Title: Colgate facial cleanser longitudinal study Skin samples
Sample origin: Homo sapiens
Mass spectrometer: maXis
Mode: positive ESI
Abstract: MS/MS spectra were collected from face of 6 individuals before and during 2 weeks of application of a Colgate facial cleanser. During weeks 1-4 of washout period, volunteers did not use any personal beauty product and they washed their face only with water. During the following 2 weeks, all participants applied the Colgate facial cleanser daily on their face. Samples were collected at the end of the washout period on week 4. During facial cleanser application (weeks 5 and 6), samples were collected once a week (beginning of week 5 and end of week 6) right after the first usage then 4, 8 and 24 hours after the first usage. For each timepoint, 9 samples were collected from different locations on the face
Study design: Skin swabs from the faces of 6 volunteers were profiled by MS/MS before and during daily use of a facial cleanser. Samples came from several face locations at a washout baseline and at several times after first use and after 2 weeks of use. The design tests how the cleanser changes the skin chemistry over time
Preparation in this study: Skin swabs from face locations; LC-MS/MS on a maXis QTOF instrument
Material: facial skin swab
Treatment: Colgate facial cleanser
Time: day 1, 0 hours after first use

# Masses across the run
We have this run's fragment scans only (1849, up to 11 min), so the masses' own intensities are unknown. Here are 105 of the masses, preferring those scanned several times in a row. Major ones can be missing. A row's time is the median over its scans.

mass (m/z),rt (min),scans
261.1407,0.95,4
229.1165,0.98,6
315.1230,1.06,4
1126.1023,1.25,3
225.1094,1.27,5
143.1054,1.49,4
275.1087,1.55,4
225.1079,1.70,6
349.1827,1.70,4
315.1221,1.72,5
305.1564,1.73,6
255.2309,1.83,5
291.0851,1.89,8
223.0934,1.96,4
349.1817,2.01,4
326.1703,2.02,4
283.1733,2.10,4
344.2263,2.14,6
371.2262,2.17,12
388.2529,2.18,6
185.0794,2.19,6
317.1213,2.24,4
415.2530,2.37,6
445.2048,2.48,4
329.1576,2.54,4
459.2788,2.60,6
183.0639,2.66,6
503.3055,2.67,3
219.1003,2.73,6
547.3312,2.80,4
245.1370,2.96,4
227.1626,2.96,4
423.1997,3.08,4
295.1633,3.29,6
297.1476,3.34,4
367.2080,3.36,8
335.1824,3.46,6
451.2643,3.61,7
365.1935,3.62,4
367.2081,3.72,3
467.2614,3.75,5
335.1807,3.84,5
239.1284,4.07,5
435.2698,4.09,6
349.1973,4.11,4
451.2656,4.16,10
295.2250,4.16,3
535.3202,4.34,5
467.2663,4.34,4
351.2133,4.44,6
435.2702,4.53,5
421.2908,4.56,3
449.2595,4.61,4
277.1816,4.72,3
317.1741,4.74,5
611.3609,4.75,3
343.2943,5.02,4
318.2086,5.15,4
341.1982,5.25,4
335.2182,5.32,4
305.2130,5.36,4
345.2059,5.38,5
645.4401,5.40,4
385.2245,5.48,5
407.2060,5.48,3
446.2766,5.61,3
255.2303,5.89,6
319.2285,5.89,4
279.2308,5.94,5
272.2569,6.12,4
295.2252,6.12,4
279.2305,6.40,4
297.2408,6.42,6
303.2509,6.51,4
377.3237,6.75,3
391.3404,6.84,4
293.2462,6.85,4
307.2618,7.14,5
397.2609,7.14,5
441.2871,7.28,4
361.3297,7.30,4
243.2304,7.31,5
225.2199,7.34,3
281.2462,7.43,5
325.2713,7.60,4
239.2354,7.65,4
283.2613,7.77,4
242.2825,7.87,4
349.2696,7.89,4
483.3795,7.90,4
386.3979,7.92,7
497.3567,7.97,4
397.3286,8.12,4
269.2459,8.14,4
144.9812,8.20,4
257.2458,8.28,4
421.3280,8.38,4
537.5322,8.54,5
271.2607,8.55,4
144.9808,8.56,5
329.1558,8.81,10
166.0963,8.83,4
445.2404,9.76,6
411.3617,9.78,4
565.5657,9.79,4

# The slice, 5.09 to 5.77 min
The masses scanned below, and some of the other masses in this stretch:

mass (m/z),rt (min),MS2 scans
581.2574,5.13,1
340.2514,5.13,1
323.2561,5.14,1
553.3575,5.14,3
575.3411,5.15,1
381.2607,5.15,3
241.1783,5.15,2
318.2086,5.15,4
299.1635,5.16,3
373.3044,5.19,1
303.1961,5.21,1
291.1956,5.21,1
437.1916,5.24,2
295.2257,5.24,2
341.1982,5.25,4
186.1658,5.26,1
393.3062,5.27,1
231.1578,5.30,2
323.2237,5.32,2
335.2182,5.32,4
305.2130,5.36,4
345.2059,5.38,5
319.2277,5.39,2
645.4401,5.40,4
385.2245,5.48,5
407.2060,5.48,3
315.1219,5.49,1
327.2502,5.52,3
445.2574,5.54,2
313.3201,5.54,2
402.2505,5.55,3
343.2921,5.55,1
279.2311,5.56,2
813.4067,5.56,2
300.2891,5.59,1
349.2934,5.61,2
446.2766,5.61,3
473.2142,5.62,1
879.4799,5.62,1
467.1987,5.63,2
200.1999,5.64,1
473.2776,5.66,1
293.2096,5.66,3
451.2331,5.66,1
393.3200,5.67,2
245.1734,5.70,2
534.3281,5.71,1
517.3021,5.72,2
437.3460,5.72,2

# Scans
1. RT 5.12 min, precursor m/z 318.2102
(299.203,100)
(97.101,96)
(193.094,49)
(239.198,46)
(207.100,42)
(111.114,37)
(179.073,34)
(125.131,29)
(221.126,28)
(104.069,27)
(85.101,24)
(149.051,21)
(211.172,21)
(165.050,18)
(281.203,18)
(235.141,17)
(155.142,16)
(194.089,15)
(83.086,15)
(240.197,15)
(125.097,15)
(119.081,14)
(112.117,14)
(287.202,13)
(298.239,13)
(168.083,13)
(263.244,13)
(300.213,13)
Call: Best ion formula, uncertain: C16H32NO3S+. A better scan would help confirm this. Much of the strong signal is not assigned to this ion.

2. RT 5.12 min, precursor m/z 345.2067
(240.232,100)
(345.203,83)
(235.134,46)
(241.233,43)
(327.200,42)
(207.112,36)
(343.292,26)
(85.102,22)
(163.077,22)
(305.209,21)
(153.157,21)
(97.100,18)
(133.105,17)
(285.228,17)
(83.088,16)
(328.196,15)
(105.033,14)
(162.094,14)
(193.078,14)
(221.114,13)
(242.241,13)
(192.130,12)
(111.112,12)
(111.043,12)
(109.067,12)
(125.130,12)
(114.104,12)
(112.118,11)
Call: Best ion formula, uncertain: C21H29O4+. A better scan would help confirm this. Much of the strong signal is not assigned to this ion.

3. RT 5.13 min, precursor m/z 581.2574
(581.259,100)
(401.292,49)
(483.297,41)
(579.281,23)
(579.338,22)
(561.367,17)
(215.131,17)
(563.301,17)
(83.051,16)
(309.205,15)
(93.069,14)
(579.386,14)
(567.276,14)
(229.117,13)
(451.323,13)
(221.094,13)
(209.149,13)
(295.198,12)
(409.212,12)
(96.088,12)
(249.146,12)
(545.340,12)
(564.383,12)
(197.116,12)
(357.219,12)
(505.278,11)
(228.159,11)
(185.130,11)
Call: Best ion formula, uncertain: C24H46NaO12S+. A better scan would help confirm this.

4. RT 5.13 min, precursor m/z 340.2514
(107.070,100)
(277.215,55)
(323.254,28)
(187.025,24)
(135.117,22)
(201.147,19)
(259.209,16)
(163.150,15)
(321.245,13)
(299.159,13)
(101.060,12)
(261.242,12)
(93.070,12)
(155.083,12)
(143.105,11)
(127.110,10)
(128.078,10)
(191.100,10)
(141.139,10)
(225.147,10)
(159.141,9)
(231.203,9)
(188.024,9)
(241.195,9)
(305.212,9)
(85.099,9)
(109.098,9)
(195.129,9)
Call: Low-mass fragments fit 141.139 C8H17N2+, 135.117 C10H15+, 107.070 C4H11O3+, 93.070 C7H9+. No confident formula. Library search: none.

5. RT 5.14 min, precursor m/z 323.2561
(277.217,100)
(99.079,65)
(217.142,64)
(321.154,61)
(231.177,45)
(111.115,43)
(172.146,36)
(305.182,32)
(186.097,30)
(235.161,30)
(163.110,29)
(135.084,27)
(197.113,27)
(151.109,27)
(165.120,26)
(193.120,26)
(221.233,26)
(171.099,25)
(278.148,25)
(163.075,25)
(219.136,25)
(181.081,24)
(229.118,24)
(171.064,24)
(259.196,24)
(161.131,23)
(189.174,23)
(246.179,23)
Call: Composition C20H35O3+; not identified further. A better scan would help confirm this. Much of the strong signal is not assigned to this ion.

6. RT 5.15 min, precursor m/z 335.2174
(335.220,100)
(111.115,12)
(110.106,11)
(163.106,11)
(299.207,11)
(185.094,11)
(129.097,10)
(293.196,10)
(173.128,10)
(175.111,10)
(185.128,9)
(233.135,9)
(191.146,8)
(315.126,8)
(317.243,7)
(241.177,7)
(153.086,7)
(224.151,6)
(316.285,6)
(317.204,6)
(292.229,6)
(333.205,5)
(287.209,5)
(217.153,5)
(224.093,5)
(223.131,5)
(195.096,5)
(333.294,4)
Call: Best ion formula, uncertain: C18H32NaO4+. A better scan would help confirm this.

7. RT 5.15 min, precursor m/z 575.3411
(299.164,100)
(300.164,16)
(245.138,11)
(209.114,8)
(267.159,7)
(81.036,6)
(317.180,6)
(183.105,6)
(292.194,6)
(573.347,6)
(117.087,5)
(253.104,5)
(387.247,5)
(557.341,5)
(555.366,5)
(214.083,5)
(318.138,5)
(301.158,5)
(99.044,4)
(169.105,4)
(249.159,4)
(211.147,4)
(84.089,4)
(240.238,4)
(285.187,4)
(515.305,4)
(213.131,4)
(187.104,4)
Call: Composition C29H51O11+; not identified further. Confidence 0.94. Likely class: Glycerolipids. A better scan would help confirm this.
Peaks: 99.044: C5H7O2+ | 211.147: C16H19+ | 245.138: C12H21O5+ | 267.159: C15H23O4+ | 299.164: C19H23O3+ | 301.158: C22H21O+

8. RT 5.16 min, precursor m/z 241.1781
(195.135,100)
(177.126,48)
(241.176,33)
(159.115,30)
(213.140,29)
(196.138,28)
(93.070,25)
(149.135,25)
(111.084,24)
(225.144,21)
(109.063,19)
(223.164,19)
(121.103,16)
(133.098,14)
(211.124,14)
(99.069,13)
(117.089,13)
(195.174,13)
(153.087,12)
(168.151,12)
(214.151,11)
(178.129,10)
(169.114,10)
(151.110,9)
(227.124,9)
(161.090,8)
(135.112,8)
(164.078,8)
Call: Composition C14H25O3+; not identified further. A better scan would help confirm this. Much of the strong signal is not assigned to this ion.

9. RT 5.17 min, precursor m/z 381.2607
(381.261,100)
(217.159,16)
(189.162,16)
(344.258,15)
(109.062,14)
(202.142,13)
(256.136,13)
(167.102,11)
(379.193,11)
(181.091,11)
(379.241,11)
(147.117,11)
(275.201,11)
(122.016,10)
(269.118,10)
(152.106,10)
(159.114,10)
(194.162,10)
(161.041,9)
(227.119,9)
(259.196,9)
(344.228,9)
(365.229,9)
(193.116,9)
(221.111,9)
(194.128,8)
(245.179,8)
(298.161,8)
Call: Best ion formula, uncertain: C22H37O5+. A better scan would help confirm this.

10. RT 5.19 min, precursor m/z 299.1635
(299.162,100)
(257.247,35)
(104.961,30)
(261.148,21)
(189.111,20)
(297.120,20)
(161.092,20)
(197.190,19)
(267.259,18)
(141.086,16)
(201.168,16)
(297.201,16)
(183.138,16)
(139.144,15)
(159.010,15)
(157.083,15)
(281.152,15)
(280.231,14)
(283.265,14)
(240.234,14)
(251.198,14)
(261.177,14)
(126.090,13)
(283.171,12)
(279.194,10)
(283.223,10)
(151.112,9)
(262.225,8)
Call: Best ion formula, uncertain: C19H23O3+. A better scan would help confirm this. Much of the strong signal is not assigned to this ion.

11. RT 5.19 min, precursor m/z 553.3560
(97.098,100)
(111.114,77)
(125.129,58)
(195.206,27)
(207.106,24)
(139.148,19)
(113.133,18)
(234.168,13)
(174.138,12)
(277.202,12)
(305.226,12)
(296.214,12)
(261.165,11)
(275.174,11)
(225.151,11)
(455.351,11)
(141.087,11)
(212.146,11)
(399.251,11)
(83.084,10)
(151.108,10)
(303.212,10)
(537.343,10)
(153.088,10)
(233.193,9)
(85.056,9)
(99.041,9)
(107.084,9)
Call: Low-mass fragments fit 139.148 C10H19+, 113.133 C8H17+, 83.084 C6H11+. No confident formula. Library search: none.

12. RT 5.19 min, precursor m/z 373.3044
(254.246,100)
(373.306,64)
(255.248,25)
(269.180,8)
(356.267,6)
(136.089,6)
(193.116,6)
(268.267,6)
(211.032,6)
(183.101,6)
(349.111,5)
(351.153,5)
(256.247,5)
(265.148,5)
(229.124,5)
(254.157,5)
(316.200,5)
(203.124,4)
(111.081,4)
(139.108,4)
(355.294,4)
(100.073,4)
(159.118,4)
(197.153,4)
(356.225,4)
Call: Likely formula C20H40N2O4 ([M+H]+, ion C20H41N2O4+). Confidence 0.75.
Candidates for C20H40N2O4 [M+H]+, with the chance of each: CCCCCCCCCCCCCC(=O)NCCN(CCO)CC(=O)O, p=38% | not listed, p=62%
Peaks: 111.081: C7H11O+ | 183.101: C10H15O3+ | 197.153: C12H21O2+ | 254.246: C16H32NO+ | 355.294: C20H39N2O3+ (loss of H2O) | 373.306: C20H41N2O4+ (precursor)

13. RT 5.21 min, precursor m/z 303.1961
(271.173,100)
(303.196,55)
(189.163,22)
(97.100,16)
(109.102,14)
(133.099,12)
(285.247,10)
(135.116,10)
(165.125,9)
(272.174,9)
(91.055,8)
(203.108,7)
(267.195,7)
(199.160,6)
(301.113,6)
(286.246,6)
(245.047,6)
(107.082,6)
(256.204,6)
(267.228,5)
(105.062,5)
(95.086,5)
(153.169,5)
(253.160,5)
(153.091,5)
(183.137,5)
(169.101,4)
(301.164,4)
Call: Best ion formula, uncertain: C19H27O3+. May be an in-source fragment. Much of the strong signal is not assigned to this ion.

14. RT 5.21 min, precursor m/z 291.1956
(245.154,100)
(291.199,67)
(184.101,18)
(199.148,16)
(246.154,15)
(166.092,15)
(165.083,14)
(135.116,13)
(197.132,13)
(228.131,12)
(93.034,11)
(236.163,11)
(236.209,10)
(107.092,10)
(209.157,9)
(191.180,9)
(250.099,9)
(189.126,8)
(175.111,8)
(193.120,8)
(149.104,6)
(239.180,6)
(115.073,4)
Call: Precursor loses C2H6O to 245.154. Tentative formulas, best first: C18H27O3+ 0.61. Assuming C18H27O3+: peaks explained: 245.154 C16H21O2+, 199.148 C15H19+, 197.132 C15H17+, 191.180 C14H23+, 189.126 C13H17O+, 175.111 C12H15O+, 135.116 C10H15+, 93.034 C6H5O+. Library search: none.

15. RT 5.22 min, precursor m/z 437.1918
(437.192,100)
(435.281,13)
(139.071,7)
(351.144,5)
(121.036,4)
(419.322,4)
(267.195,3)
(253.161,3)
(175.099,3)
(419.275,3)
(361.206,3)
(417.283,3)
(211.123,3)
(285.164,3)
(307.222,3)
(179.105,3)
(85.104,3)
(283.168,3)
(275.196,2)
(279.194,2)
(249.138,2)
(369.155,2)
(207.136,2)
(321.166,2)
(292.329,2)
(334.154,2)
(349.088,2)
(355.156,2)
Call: Best ion formula, uncertain: C24H30NaO6+. A better scan would help confirm this.

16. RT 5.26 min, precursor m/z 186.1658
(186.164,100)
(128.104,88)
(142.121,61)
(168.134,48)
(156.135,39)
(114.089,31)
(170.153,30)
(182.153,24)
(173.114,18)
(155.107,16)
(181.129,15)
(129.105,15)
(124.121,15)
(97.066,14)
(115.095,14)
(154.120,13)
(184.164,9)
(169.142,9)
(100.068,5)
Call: No confident formula. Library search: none.

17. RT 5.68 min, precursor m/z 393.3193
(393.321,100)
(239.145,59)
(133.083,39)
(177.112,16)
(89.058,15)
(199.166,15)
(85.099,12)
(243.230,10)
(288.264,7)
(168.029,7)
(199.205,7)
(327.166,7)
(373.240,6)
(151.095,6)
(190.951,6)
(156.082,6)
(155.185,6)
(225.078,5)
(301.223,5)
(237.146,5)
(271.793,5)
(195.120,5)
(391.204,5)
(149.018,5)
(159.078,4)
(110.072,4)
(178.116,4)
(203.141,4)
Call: Composition C21H45O6+; not identified further. A better scan would help confirm this. Much of the strong signal is not assigned to this ion.

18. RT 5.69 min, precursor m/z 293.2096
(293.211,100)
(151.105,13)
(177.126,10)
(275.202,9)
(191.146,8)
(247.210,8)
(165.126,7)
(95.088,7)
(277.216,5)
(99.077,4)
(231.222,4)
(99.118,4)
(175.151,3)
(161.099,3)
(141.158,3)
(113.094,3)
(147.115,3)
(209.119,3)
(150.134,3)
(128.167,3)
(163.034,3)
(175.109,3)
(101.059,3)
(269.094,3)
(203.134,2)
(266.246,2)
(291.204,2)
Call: Best ion formula, uncertain: C18H29O3+.

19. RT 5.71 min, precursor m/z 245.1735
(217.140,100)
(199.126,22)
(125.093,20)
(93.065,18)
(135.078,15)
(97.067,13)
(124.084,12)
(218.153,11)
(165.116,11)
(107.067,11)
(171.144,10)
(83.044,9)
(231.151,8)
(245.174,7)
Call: Best ion formula, uncertain: C13H25O4+. Much of the strong signal is not assigned to this ion.

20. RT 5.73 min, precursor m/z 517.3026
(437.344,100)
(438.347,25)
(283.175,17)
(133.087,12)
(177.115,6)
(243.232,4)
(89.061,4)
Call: Likely formula C23H48O10S ([M+H]+, ion C23H49O10S+). Confidence 0.90. Likely class: Organic sulfuric acids and derivatives.
Candidates for C23H48O10S [M+H]+, with the chance of each: CCCCCCCCCCCOCCOCCOCCOCCOCCOCCOS(=O)(=O)O (in silico), p=18% | not listed, p=82%
Peaks: 89.061: C4H9O2+ | 243.232: C15H31O2+ | 283.175: C12H27O7+ | 437.344: C23H49O7+ (loss of SO3)

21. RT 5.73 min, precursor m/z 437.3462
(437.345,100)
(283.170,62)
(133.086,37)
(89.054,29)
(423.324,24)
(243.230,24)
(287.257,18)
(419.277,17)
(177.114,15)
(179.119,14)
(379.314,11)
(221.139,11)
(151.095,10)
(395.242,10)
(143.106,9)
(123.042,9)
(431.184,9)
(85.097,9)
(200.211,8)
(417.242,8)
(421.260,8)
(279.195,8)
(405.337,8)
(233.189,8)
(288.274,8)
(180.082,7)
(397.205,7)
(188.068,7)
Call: Best ion formula, uncertain: C23H49O7+.

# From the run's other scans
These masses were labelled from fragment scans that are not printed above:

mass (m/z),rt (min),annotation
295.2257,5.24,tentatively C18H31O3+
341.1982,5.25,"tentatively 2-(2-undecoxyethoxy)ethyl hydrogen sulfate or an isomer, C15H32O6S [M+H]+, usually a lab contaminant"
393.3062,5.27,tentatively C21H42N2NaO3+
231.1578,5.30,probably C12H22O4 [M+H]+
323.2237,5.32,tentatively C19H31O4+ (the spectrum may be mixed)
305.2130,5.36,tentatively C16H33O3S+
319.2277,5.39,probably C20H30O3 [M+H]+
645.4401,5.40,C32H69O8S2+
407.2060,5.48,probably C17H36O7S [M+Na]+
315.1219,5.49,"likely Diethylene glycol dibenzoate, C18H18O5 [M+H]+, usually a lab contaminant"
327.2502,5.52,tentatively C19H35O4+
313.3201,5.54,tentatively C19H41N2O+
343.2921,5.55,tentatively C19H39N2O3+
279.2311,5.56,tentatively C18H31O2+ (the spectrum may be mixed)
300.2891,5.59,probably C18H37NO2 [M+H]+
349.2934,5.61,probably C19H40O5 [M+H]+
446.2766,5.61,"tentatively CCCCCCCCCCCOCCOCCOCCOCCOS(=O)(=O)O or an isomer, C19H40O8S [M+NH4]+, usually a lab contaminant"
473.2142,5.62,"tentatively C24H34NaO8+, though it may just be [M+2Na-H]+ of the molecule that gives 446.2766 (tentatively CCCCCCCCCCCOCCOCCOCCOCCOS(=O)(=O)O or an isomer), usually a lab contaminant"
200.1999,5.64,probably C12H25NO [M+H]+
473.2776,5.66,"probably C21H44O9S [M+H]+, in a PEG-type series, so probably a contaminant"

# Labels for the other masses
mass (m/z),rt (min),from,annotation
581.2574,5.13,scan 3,tentatively C24H46NaO12S+
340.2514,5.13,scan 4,not assigned
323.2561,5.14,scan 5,probably C20H35O3+ (the spectrum may be mixed)
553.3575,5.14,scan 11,not assigned
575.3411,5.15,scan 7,probably C29H51O11+
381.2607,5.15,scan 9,tentatively C22H37O5+
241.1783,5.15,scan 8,probably C14H25O3+ (the spectrum may be mixed)
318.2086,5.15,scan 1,tentatively C16H32NO3S+ (the spectrum may be mixed)
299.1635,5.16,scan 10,tentatively C19H23O3+ (the spectrum may be mixed)
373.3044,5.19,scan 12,probably C20H40N2O4 [M+H]+
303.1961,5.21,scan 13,tentatively C19H27O3+ (the spectrum may be mixed)
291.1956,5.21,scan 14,not assigned
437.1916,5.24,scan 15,tentatively C24H30NaO6+
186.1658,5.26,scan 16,not assigned
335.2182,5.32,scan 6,tentatively C18H32NaO4+
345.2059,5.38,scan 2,tentatively C21H29O4+ (the spectrum may be mixed)
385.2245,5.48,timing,probably [M+H]+ of the molecule that gives 407.2060 (C17H36O7S)
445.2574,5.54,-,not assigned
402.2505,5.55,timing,probably [M+NH4]+ of the molecule that gives 407.2060 (C17H36O7S)
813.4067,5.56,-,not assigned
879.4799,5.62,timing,"probably [2M+Na]+ of the molecule that gives 446.2766 (tentatively CCCCCCCCCCCOCCOCCOCCOCCOS(=O)(=O)O or an isomer), usually a lab contaminant"
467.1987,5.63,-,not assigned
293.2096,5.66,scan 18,tentatively C18H29O3+
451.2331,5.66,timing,"probably [M+Na]+ of the molecule that gives 446.2766 (tentatively CCCCCCCCCCCOCCOCCOCCOCCOS(=O)(=O)O or an isomer), usually a lab contaminant"
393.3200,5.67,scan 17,probably C21H45O6+ (the spectrum may be mixed)
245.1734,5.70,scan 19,tentatively C13H25O4+ (the spectrum may be mixed)
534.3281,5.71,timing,"probably [M+NH4]+ of the molecule that gives 517.3021 (C23H48O10S), in a PEG-type series, so probably a contaminant"
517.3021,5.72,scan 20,"probably C23H48O10S [M+H]+, in a PEG-type series, so probably a contaminant"
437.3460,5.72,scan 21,tentatively C23H49O7+

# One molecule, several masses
- At 5.48 min, 3 masses probably come from one molecule, C17H36O7S: 407.2060 [M+Na]+, 385.2245 [M+H]+ and 402.2505 [M+NH4]+.
- At 5.61 min, 3 masses probably come from one molecule, tentatively CCCCCCCCCCCOCCOCCOCCOCCOS(=O)(=O)O or an isomer (C19H40O8S), usually a lab contaminant: 446.2766 [M+NH4]+, 451.2331 [M+Na]+ and 879.4799 [2M+Na]+.
- At 5.72 min, 2 masses probably come from one molecule, C23H48O10S, in a PEG-type series, so probably a contaminant: 517.3021 [M+H]+ and 534.3281 [M+NH4]+.